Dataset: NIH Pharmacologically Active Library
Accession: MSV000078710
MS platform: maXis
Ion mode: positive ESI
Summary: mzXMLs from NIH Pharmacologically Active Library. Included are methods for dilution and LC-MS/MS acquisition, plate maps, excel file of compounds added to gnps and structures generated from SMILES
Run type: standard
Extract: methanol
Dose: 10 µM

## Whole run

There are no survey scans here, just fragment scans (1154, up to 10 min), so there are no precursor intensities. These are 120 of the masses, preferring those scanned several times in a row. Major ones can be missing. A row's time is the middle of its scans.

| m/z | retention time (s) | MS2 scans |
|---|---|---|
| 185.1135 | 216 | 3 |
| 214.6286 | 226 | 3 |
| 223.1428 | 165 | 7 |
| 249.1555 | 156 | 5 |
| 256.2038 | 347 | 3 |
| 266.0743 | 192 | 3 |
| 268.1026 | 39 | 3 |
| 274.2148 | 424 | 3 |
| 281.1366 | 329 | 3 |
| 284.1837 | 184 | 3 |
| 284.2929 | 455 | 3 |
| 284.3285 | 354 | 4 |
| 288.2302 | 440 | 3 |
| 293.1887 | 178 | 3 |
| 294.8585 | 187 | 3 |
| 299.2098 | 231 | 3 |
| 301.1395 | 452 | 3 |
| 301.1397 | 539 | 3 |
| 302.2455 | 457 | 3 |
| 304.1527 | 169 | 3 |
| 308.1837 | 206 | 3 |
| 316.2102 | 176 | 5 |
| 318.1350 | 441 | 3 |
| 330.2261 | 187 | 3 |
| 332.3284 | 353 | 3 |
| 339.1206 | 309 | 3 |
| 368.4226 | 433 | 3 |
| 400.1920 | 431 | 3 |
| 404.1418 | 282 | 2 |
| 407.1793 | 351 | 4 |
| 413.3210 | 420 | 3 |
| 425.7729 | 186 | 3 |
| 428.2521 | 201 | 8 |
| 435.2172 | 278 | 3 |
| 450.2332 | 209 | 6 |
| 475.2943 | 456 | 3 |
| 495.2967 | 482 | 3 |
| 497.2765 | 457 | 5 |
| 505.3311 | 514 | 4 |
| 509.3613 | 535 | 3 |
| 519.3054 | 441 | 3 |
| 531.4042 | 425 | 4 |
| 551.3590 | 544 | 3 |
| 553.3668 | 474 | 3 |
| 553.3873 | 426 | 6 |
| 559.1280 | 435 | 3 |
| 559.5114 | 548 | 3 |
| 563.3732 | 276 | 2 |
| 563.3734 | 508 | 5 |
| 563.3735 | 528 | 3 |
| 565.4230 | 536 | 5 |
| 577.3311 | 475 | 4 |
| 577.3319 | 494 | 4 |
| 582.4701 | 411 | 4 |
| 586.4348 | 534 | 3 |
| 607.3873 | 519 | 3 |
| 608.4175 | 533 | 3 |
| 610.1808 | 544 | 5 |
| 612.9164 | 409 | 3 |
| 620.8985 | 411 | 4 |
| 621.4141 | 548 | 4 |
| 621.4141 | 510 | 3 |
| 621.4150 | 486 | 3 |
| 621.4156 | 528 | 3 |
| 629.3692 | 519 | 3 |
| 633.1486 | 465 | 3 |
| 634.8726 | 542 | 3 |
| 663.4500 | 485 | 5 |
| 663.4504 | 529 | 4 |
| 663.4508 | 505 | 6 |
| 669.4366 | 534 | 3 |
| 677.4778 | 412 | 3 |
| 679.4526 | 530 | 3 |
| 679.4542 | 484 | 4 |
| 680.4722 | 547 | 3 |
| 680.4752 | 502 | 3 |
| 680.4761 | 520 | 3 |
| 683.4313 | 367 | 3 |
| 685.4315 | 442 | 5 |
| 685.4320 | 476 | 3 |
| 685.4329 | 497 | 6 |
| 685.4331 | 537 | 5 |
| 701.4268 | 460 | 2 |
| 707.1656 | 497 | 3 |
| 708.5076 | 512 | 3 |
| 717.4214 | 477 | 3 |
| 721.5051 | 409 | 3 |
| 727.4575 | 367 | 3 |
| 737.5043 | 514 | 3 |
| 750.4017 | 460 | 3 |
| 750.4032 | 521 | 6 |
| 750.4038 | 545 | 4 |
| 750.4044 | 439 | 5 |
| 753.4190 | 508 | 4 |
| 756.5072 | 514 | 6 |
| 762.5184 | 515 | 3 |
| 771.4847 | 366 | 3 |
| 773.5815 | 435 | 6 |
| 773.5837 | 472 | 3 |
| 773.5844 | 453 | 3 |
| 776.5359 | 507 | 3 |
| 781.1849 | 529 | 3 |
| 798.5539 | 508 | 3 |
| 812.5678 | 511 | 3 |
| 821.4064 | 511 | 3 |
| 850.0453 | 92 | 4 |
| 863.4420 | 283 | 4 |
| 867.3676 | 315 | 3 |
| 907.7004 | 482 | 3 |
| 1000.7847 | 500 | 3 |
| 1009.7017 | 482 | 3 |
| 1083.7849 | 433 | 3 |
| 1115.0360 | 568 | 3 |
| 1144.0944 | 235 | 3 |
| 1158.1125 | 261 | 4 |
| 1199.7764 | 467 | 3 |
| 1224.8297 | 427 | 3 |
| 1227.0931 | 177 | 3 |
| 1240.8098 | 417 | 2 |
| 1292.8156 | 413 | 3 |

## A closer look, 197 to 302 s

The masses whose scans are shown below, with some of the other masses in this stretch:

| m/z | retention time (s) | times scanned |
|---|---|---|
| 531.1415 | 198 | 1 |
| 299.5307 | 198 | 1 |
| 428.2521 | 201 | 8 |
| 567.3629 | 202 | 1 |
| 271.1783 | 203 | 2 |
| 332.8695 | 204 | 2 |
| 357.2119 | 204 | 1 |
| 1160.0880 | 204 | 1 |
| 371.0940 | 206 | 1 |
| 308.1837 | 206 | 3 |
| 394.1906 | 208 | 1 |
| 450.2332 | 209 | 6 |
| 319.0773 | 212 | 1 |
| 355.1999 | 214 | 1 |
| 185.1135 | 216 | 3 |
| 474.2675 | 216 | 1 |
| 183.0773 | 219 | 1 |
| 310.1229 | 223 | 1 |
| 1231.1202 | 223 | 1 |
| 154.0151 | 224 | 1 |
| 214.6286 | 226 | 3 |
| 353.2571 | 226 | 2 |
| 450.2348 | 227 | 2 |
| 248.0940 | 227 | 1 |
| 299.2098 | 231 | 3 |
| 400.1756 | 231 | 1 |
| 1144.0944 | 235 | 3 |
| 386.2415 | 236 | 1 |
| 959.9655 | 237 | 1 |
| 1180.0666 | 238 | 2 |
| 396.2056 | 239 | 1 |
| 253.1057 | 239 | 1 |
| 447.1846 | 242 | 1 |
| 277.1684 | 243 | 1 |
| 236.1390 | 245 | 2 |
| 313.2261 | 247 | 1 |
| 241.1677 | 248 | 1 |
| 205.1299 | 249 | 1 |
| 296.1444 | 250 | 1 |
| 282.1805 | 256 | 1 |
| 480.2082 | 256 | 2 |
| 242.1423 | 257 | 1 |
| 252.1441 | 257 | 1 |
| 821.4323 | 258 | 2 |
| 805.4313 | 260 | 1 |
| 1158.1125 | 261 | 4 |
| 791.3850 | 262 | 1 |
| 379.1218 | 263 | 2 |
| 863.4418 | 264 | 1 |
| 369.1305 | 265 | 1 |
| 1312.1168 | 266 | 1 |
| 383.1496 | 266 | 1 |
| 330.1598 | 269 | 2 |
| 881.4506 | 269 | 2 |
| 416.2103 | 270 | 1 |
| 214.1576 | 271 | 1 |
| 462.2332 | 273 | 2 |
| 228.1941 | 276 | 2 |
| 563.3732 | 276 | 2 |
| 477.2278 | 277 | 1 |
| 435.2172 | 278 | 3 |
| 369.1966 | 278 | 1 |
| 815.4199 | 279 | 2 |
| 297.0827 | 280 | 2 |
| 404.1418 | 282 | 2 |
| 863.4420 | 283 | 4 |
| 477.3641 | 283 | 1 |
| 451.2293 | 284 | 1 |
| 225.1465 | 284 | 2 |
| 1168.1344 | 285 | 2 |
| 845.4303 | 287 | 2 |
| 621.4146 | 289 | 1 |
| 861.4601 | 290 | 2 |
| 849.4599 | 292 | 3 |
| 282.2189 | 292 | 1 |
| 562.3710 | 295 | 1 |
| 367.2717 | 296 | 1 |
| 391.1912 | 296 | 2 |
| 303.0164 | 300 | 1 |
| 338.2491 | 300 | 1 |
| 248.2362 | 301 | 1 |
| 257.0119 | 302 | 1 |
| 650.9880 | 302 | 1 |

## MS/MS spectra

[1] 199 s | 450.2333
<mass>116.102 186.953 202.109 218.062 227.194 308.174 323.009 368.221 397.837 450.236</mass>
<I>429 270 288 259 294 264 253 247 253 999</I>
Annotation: Tentative composition C24H33N3NaO4+. Another ion of the same compound would help confirm this. (p = 0.71).
Fragment ions:
- 218.062: C15H8NO+
- 450.236: C24H33N3NaO4+ (precursor)

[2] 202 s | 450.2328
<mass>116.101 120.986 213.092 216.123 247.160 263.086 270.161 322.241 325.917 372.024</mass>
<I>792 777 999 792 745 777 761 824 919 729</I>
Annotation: [M+Na]+ of C24H33N3O4; best candidate, uncertain: Ranolazine, COc1ccccc1OCC(O)CN1CCN(CC(=O)Nc2c(C)cccc2C)CC1. Another ion of the same compound would help confirm this. (p = 0.53).
Fragment ions:
- 213.092: C14H13O2+
- 216.123: C10H18NO4+
- 270.161: C16H20N3O+

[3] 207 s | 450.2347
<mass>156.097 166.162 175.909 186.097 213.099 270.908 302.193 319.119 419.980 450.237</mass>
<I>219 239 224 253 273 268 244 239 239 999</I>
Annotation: [M+Na]+ of C24H33N3O4; best candidate, uncertain: Ranolazine, COc1ccccc1OCC(O)CN1CCN(CC(=O)Nc2c(C)cccc2C)CC1. Another ion of the same compound would help confirm this. (p = 0.54)

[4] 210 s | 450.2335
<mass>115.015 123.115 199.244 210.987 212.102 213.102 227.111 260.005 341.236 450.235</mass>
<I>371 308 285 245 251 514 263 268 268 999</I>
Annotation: [M+Na]+ of C24H33N3O4; best candidate, uncertain: Ranolazine, COc1ccccc1OCC(O)CN1CCN(CC(=O)Nc2c(C)cccc2C)CC1. Another ion of the same compound would help confirm this. (p = 0.55).
Fragment ions:
- 213.102: C13H13N2O+
- 450.235: C24H33N3NaO4+ (precursor)

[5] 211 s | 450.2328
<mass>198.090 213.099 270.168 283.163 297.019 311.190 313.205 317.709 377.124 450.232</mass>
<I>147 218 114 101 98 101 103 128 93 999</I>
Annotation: [M+Na]+ of C24H33N3O4; best candidate, uncertain: Ranolazine, COc1ccccc1OCC(O)CN1CCN(CC(=O)Nc2c(C)cccc2C)CC1. Another ion of the same compound would help confirm this. (p = 0.54).
Fragment ions:
- 213.099: C11H14N2NaO+
- 311.190: C14H28N2NaO4+
- 450.232: C24H33N3NaO4+ (precursor)

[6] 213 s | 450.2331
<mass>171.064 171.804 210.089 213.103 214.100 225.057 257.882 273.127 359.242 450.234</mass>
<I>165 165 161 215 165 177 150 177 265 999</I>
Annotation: [M+Na]+ of C24H33N3O4; best candidate, uncertain: Ranolazine, COc1ccccc1OCC(O)CN1CCN(CC(=O)Nc2c(C)cccc2C)CC1. Another ion of the same compound would help confirm this. (p = 0.55).
Fragment ions:
- 213.103: C13H13N2O+
- 273.127: C18H18NaO+
- 359.242: C23H32N2Na+
- 450.234: C24H33N3NaO4+ (precursor)

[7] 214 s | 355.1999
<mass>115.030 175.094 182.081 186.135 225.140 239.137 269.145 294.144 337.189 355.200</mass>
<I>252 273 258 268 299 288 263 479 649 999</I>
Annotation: Tentative composition C21H27N2O3+. This scan alone may not settle the call.

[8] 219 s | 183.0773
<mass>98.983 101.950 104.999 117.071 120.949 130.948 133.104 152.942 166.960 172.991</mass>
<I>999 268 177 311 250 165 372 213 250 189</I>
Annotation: Tentative composition C6H16O4P+. This scan alone may not settle the call. Some main peaks are unassigned, so the spectrum may be mixed.

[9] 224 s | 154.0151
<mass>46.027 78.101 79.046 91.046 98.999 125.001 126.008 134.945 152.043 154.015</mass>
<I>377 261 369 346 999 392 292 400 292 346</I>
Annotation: [M+H]+ of C6H4ClN3; best candidate, uncertain: 5-Chlorobenzotriazole, Clc1ccc2n[nH]nc2c1. Some main peaks are unassigned, so the spectrum may be mixed.

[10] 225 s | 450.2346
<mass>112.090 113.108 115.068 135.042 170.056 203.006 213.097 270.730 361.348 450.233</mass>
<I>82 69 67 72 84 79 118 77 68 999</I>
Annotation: [M+Na]+ of C24H33N3O4; probably Ranolazine, COc1ccccc1OCC(O)CN1CCN(CC(=O)Nc2c(C)cccc2C)CC1 or a near isomer. Another ion of the same compound would help confirm this. (p = 0.76).
Fragment ions:
- 113.108: C6H13N2+
- 450.233: C24H33N3NaO4+ (precursor)

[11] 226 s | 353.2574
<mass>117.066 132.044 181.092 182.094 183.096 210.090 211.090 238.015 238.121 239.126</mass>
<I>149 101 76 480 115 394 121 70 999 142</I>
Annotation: Composition C23H33N2O+; not identified further. (p = 0.96). Class: Benzene and substituted derivatives.
Fragment ions:
- 132.044: C8H6NO+
- 182.094: C13H12N+
- 210.090: C14H12NO+
- 238.121: C16H16NO+

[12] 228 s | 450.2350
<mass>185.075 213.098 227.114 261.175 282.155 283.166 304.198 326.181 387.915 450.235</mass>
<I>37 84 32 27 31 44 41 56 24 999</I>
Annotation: [M+Na]+ of C24H33N3O4; best candidate, uncertain: Ranolazine, COc1ccccc1OCC(O)CN1CCN(CC(=O)Nc2c(C)cccc2C)CC1. (p = 0.57).
Structure candidates for C24H33N3O4 [M+Na]+, most likely first:
- Ranolazine, COc1ccccc1OCC(O)CN1CCN(CC(=O)Nc2c(C)cccc2C)CC1, p=0.57
- not listed, p=0.43
Fragment ions:
- 213.098: C11H14N2NaO+
- 227.114: C12H16N2NaO+
- 282.155: C15H21N3NaO+
- 326.181: C17H25N3NaO2+
- 450.235: C24H33N3NaO4+ (precursor)

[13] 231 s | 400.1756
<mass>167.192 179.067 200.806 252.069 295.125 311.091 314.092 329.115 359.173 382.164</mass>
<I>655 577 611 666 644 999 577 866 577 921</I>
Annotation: Composition C22H26NO6+; not identified further. This scan alone may not settle the call. Some main peaks are unassigned, so the spectrum may be mixed.

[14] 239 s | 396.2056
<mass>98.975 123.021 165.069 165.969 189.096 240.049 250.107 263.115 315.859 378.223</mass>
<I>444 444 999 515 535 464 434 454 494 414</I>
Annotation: [M+H]+ of C23H26FN3O2, probably Spiperone, O=C(CCCN1CCC2(CC1)C(=O)NCN2c1ccccc1)c1ccc(F)cc1. (p = 0.84).
Structure candidates for C23H26FN3O2 [M+H]+, most likely first:
- Spiperone, O=C(CCCN1CCC2(CC1)C(=O)NCN2c1ccccc1)c1ccc(F)cc1, p=0.84
- not listed, p=0.16
Fragment ions:
- 263.115: C17H15N2O+

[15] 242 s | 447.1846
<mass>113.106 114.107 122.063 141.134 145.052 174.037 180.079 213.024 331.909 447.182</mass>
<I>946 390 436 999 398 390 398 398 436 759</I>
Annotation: Tentative composition C22H31N4O2S2+. (p = 0.90).
Fragment ions:
- 113.106: C6H13N2+
- 122.063: C4H12NOS+
- 145.052: C7H5N4+
- 174.037: C10H8NS+
- 447.182: C22H31N4O2S2+ (precursor)

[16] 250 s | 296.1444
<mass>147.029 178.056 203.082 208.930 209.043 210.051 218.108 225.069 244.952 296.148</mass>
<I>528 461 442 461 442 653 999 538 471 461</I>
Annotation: [M+H]+ of C19H21NS; best candidate, uncertain: Dosulepin, CN(C)CCC=C1c2ccccc2CSc2ccccc21. Some main peaks are unassigned, so the spectrum may be mixed.

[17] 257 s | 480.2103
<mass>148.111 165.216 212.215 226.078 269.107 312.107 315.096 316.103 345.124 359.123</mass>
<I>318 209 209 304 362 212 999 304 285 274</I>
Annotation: [M+H]+ of C26H29N3O6; probably Nicardipine, COC(=O)C1=C(C)NC(C)=C(C(=O)OCCN(C)Cc2ccccc2)C1c1cccc([N+](=O)[O-])c1 or a near isomer. (p = 0.89).
Structure candidates for C26H29N3O6 [M+H]+, most likely first:
- Nicardipine, COC(=O)C1=C(C)NC(C)=C(C(=O)OCCN(C)Cc2ccccc2)C1c1cccc([N+](=O)[O-])c1, p=0.46
- COC(=O)C1C(C)=NC(C)=C(C(=O)OCCN(C)Cc2ccccc2)C1c1cccc([N+](=O)[O-])c1, p=0.10
- CNC(C)C(OC(=O)C1=C(C)NC(C)=C(C(=O)OC)C1c1cccc([N+](=O)[O-])c1)c1ccccc1, p=0.05
- not listed, p=0.39
Fragment ions:
- 148.111: C10H14N+
- 269.107: C19H13N2+
- 315.096: C16H15N2O5+
- 345.124: C21H17N2O3+

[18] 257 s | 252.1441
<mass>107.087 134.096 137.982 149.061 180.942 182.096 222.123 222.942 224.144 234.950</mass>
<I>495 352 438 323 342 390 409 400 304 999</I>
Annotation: Composition C11H18N5O2+; not identified further. This scan alone may not settle the call. Some main peaks are unassigned, so the spectrum may be mixed.

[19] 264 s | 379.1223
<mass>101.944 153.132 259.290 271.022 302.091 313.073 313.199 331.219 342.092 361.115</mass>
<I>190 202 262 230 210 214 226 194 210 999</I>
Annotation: [M+H]+ of C17H16F6N2O; best candidate, uncertain: mefloquine, OC(c1cc(C(F)(F)F)nc2c(C(F)(F)F)cccc12)C1CCCCN1. Some main peaks are unassigned, so the spectrum may be mixed.

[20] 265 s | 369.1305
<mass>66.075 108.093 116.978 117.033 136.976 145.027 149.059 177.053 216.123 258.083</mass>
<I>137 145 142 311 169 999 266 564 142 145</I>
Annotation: C21H21O6+; most likely C21H20O6 as [M+H]+. No structure assigned. (p = 0.82).
Fragment ions:
- 117.033: C8H5O+
- 145.027: C9H5O2+
- 149.059: C9H9O2+
- 177.053: C10H9O3+

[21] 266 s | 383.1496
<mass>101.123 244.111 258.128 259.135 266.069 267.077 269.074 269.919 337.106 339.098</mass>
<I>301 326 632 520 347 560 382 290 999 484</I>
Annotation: C22H24ClN2O2+; most likely C22H23ClN2O2 as [M+H]+. No structure assigned. (p = 1.00). Class: Benzazepines.
Structure candidates for C22H23ClN2O2 [M+H]+, most likely first:
- CCOC(=O)N1CC=C(C2c3ccc(Cl)cc3CCc3cccnc32)CC1, p=0.16
- CCOC(=O)N1CCC(=C2c3cc(Cl)ccc3CCc3cccnc32)CC1, p=0.03
- not listed, p=0.81
Fragment ions:
- 258.128: C19H16N+
- 269.074: C17H14ClO+
- 337.106: C20H18ClN2O+

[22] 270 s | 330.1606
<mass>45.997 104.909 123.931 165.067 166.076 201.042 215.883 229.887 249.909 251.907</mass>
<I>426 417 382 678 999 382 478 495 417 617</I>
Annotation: Composition C20H25ClNO+; not identified further. Some main peaks are unassigned, so the spectrum may be mixed.

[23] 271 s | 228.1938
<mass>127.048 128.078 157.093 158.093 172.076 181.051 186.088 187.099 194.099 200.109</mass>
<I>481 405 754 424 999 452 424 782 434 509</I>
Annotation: Tentative composition C13H26NO2+. This scan alone may not settle the call. Some main peaks are unassigned, so the spectrum may be mixed.

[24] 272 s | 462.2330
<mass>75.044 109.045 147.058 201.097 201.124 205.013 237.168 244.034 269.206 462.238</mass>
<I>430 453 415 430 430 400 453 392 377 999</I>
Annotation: [M+H]+ of C28H29F2N3O; best candidate, uncertain: pimozide, O=c1[nH]c2ccccc2n1C1CCN(CCCC(c2ccc(F)cc2)c2ccc(F)cc2)CC1.

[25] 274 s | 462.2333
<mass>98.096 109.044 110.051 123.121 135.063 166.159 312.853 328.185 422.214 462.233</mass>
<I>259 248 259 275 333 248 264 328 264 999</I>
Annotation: Composition C28H30F2N3O+; not identified further. (p = 1.00). Class: Benzene and substituted derivatives.
Fragment ions:
- 98.096: C6H12N+
- 166.159: C11H20N+
- 462.233: C28H30F2N3O+ (precursor)

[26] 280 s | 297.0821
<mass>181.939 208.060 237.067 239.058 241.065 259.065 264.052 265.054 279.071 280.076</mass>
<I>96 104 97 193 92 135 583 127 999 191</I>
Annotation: [M+H]+ of C14H11F3N2O2, probably Flunixin, Cc1c(Nc2ncccc2C(=O)O)cccc1C(F)(F)F. (p = 0.85). Class: Benzene and substituted derivatives.
Structure candidates for C14H11F3N2O2 [M+H]+, most likely first:
- Flunixin, Cc1c(Nc2ncccc2C(=O)O)cccc1C(F)(F)F, p=0.85
- not listed, p=0.15
Fragment ions:
- 208.060: C8H9F3NO2+
- 259.065: C14H9F2N2O+
- 279.071: C14H10F3N2O+

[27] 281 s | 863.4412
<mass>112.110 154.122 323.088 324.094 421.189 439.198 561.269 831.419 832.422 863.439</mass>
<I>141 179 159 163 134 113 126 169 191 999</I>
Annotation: Tentative composition C46H63N4O12+. (p = 0.58).
Fragment ions:
- 112.110: C7H14N+
- 154.122: C9H16NO+
- 831.419: C45H59N4O11+
- 863.439: C46H63N4O12+ (precursor)

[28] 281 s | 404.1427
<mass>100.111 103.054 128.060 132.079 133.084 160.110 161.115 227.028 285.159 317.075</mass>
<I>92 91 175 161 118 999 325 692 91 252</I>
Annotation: [M+H]+ of C20H19F6NO, probably FC(F)(F)c1cc(COC2CCCNC2c2ccccc2)cc(C(F)(F)F)c1. (p = 0.83).
Structure candidates for C20H19F6NO [M+H]+, most likely first:
- FC(F)(F)c1cc(COC2CCCNC2c2ccccc2)cc(C(F)(F)F)c1, p=0.83
- not listed, p=0.17
Fragment ions:
- 100.111: C6H14N+
- 132.079: C9H10N+
- 160.110: C11H14N+ (piece *C1CCCNC1c1ccccc1)
- 227.028: C9H5F6+ (piece *Cc1cc(C(F)(F)F)cc(C(F)(F)F)c1)
- 317.075: C16H11F6+

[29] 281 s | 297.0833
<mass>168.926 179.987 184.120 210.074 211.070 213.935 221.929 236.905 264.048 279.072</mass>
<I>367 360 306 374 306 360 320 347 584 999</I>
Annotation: [M+H]+ of C14H11F3N2O2; best candidate, uncertain: Flunixin, Cc1c(Nc2ncccc2C(=O)O)cccc1C(F)(F)F. Some main peaks are unassigned, so the spectrum may be mixed.

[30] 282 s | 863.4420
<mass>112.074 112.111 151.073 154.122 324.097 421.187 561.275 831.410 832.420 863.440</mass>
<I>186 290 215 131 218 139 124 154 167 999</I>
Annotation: Tentative composition C46H63N4O12+. (p = 0.58).
Fragment ions:
- 112.111: C7H14N+
- 154.122: C9H16NO+
- 831.410: C45H59N4O11+
- 863.440: C46H63N4O12+ (precursor)

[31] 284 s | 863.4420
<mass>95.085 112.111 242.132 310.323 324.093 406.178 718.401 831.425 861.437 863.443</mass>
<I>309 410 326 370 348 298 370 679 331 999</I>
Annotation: Tentative composition C46H63N4O12+. Another ion of the same compound would help confirm this. (p = 0.56).
Fragment ions:
- 95.085: C7H11+
- 112.111: C7H14N+
- 242.132: C7H20N3O6+
- 310.323: C19H40N3+
- 324.093: C11H18NO10+

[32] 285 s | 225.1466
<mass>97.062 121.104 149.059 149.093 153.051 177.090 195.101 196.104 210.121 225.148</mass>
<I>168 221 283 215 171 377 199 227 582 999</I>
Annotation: Tentative composition C13H21O3+. This scan alone may not settle the call. Some main peaks are unassigned, so the spectrum may be mixed.

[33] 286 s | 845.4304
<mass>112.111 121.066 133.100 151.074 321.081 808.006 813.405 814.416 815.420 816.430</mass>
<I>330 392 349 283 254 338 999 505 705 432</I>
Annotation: C46H61N4O11+; most likely C46H60N4O11 as [M+H]+. No structure assigned. (p = 0.75).
Structure candidates for C46H60N4O11 [M+H]+, most likely first:
- C=C1C=CC=C(C)C(=O)Nc2c(O)c3c(O)c(C)c4c(c3c3c2=NC2(CCN(CC(C)C)CC2)N=3)C(=O)C(C)(OC=CC(OC)C(C)C(OC(C)=O)C(C)C(O)C(C)C1O)O4, p=0.18
- C=CCN1CCC2(CC1)CN=c1c3c(O)c4c(O)c(C)c5c(c4c1=N2)C(=O)C(C)(OC=CC(OC)C(C)C(OC(C)=O)C(C)C(O)C(C)C(O)C(C)C=CC=C(C)C(=O)N3)O5, p=0.06
- COC1C=COC2(C)Oc3c(C)c(O)c4c(O)c(c5c(c4c3C2=O)=NC2(CCN(CC(C)C)CC2)N=5)NC(=O)C(C)=CC=CC(C)C(O)C(C)C(=O)C(C)C(OC(C)=O)C1C, p=0.06
- C=C(C)CN1CCC2(CC1)N=c1c3c(O)c4c(O)c(C)c5c(c4c1=N2)C(=O)C(C)(OC=CC(OC)C(C)C(OC(C)=O)C(C)C(O)C(C)C(O)C(C)C=CC=C(C)C(=O)N3)O5, p=0.04
- C=CCN1CCC2(CC1)CN=c1c(c3c4c5c(C)c(O)c3c(O)c1=NC(=O)C(C)=CC=CC(C)C(O)C(C)C(O)C(C)C(OC(C)=O)C(C)C(OC)C=COC(C)(O5)C4=O)N2, p=0.03
- not listed, p=0.63
Fragment ions:
- 112.111: C7H14N+
- 121.066: C8H9O+
- 133.100: C10H13+
- 151.074: C9H11O2+
- 813.405: C45H57N4O10+
- 815.420: C45H59N4O10+

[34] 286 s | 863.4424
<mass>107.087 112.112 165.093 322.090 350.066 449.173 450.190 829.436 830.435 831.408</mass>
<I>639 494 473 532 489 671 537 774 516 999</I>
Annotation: Tentative composition C46H63N4O12+. Another ion of the same compound would help confirm this. (p = 0.69).
Fragment ions:
- 112.112: C7H14N+
- 350.066: C19H12NO6+

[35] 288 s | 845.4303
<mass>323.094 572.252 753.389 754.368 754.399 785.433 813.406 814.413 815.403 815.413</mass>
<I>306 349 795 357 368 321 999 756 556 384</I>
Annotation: C46H61N4O11+; most likely C46H60N4O11 as [M+H]+. No structure assigned. This scan alone may not settle the call. (p = 0.70).
Structure candidates for C46H60N4O11 [M+H]+, most likely first:
- C=C1C=CC=C(C)C(=O)Nc2c(O)c3c(O)c(C)c4c(c3c3c2=NC2(CCN(CC(C)C)CC2)N=3)C(=O)C(C)(OC=CC(OC)C(C)C(OC(C)=O)C(C)C(O)C(C)C1O)O4, p=0.11
- C=CCN1CCC2(CC1)CN=c1c3c(O)c4c(O)c(C)c5c(c4c1=N2)C(=O)C(C)(OC=CC(OC)C(C)C(OC(C)=O)C(C)C(O)C(C)C(O)C(C)C=CC=C(C)C(=O)N3)O5, p=0.04
- COC1C=COC2(C)Oc3c(C)c(O)c4c(O)c(c5c(c4c3C2=O)=NC2(CCN(CC(C)C)CC2)N=5)NC(=O)C(C)=CC=CC(C)C(O)C(C)C(=O)C(C)C(OC(C)=O)C1C, p=0.04
- C=C(C)CN1CCC2(CC1)N=c1c3c(O)c4c(O)c(C)c5c(c4c1=N2)C(=O)C(C)(OC=CC(OC)C(C)C(OC(C)=O)C(C)C(O)C(C)C(O)C(C)C=CC=C(C)C(=O)N3)O5, p=0.03
- not listed, p=0.78
Fragment ions:
- 754.368: C43H52N3O9+
- 813.406: C45H57N4O10+

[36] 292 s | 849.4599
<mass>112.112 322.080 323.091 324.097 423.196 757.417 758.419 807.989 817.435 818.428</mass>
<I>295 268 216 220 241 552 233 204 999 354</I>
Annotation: Tentative composition C46H65N4O11+. (p = 0.58).
Structure candidates for C46H64N4O11 [M+H]+, most likely first:
- COC1C=COC2(C)Oc3c(C)c(O)c4c(O)c(c5c(c4c3C2O)=NC2(CCN(CC(C)C)CC2)N=5)NC(=O)C(C)=CC=CC(C)C(O)C(C)C(O)C(C)C(OC(C)=O)C1C, p=0.15
- COC1C=COC2(C)Oc3c(C)c(O)c4c(c3C2=O)C2=NC3(CCN(CC(C)C)CC3)NC2=C(NC(=O)C(C)=CC=CC(C)C(O)C(C)C(O)C(C)C(OC(C)=O)C1C)C4O, p=0.07
- CCCCN(CCCC)c1nc2c([nH]1)c1c(O)c3c(O)c(C)c4c(c32)C(=O)C(C)(OC=CC(OC)C(C)C(OC(C)=O)C(C)C(O)C(C)C(O)C(C)C=CC=C(C)C(=O)N1)O4, p=0.04
- not listed, p=0.74
Fragment ions:
- 112.112: C7H14N+
- 324.097: C17H14N3O4+
- 817.435: C45H61N4O10+
- 818.428: C45H60N3O11+

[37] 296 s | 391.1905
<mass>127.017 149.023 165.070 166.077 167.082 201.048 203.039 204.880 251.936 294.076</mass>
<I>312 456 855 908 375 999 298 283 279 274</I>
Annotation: [M+H]+ of C25H27ClN2; best candidate, uncertain: Meclizine, Cc1cccc(CN2CCN(C(c3ccccc3)c3ccc(Cl)cc3)CC2)c1. Some main peaks are unassigned, so the spectrum may be mixed.

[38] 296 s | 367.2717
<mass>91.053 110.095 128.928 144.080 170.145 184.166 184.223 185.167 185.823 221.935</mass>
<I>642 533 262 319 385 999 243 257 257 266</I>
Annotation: Tentative composition C24H35N2O+. Some main peaks are unassigned, so the spectrum may be mixed.

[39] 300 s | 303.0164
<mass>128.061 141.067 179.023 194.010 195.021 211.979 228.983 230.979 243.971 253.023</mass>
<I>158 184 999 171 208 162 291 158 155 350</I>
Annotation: [M+H]+ of C13H12Cl2O4; best candidate, uncertain: Ethacrynic acid, C=C(CC)C(=O)c1ccc(OCC(=O)O)c(Cl)c1Cl. (p = 0.61).
Structure candidates for C13H12Cl2O4 [M+H]+, most likely first:
- Ethacrynic acid, C=C(CC)C(=O)c1ccc(OCC(=O)O)c(Cl)c1Cl, p=0.61
- not listed, p=0.39
Fragment ions:
- 179.023: C10H8ClO+
- 195.021: C10H8ClO2+
- 228.983: C10H7Cl2O2+
- 253.023: C12H10ClO4+

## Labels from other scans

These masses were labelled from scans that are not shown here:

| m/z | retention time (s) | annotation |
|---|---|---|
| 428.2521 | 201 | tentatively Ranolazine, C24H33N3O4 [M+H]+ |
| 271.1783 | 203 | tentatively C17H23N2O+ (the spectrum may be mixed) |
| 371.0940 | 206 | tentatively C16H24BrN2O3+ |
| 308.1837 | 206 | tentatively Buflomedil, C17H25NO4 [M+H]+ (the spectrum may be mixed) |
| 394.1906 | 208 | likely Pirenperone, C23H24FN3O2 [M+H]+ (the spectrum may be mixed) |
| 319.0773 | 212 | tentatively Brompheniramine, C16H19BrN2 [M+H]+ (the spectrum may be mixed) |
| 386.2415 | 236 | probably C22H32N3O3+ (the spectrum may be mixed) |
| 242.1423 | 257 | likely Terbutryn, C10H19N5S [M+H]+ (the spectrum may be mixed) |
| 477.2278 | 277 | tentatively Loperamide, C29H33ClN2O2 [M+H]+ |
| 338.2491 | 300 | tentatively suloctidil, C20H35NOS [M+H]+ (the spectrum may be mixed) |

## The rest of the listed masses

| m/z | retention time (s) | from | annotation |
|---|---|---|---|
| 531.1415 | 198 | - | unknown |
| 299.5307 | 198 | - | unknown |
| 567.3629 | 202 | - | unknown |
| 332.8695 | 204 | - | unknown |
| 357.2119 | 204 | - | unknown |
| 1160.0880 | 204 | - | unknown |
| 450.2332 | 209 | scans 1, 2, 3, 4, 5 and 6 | tentatively Ranolazine, C24H33N3O4 [M+Na]+ |
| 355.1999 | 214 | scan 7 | tentatively C21H27N2O3+ |
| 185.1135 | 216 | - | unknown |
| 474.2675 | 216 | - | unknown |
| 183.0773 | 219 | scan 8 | tentatively C6H16O4P+ (the spectrum may be mixed) |
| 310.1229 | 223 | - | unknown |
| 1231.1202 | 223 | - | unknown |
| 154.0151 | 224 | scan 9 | tentatively 5-Chlorobenzotriazole, C6H4ClN3 [M+H]+ (the spectrum may be mixed) |
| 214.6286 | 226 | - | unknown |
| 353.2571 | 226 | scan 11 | C23H33N2O+ |
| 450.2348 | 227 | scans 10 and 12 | likely Ranolazine or an isomer, C24H33N3O4 [M+Na]+ |
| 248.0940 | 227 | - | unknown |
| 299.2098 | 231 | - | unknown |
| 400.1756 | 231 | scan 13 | probably C22H26NO6+ (the spectrum may be mixed) |
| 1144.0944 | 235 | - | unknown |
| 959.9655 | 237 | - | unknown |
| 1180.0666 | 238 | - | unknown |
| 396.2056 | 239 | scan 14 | likely Spiperone, C23H26FN3O2 [M+H]+ |
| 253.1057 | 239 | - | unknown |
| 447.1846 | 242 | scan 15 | tentatively C22H31N4O2S2+ |
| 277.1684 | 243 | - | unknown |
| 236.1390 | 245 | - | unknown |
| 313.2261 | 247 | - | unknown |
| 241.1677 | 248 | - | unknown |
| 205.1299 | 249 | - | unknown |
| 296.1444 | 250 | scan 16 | tentatively Dosulepin, C19H21NS [M+H]+ (the spectrum may be mixed) |
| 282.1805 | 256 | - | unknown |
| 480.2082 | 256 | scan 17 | likely Nicardipine or an isomer, C26H29N3O6 [M+H]+ |
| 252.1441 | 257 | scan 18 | probably C11H18N5O2+ (the spectrum may be mixed) |
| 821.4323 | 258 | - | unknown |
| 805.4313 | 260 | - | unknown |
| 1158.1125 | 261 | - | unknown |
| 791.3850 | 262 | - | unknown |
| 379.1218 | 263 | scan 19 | tentatively mefloquine, C17H16F6N2O [M+H]+ (the spectrum may be mixed) |
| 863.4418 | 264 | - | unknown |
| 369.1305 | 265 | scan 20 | probably C21H20O6 [M+H]+ |
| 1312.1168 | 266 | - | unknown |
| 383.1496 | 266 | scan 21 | probably C22H23ClN2O2 [M+H]+ |
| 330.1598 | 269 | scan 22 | probably C20H25ClNO+ (the spectrum may be mixed) |
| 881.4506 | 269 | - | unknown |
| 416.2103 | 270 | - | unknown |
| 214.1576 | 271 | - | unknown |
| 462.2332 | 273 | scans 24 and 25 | tentatively pimozide, C28H29F2N3O [M+H]+ |
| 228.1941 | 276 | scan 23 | tentatively C13H26NO2+ (the spectrum may be mixed) |
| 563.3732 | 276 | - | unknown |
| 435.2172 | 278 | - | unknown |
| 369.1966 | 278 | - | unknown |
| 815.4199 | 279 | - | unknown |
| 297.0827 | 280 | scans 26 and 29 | likely Flunixin, C14H11F3N2O2 [M+H]+ |
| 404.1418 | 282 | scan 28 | likely FC(F)(F)c1cc(COC2CCCNC2c2ccccc2)cc(C(F)(F)F)c1, C20H19F6NO [M+H]+ |
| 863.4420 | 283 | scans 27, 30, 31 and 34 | tentatively C46H63N4O12+ |
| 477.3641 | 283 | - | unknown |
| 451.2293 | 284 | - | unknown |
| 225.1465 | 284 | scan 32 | tentatively C13H21O3+ (the spectrum may be mixed) |
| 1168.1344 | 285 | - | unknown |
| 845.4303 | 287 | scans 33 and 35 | probably C46H60N4O11 [M+H]+ |
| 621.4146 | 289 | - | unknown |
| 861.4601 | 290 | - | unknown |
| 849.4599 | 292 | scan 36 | tentatively C46H65N4O11+ |
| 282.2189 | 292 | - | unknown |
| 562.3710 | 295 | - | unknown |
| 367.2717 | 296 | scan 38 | tentatively C24H35N2O+ (the spectrum may be mixed) |
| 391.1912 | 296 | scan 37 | tentatively Meclizine, C25H27ClN2 [M+H]+ (the spectrum may be mixed) |
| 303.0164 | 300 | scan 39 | tentatively Ethacrynic acid, C13H12Cl2O4 [M+H]+ |
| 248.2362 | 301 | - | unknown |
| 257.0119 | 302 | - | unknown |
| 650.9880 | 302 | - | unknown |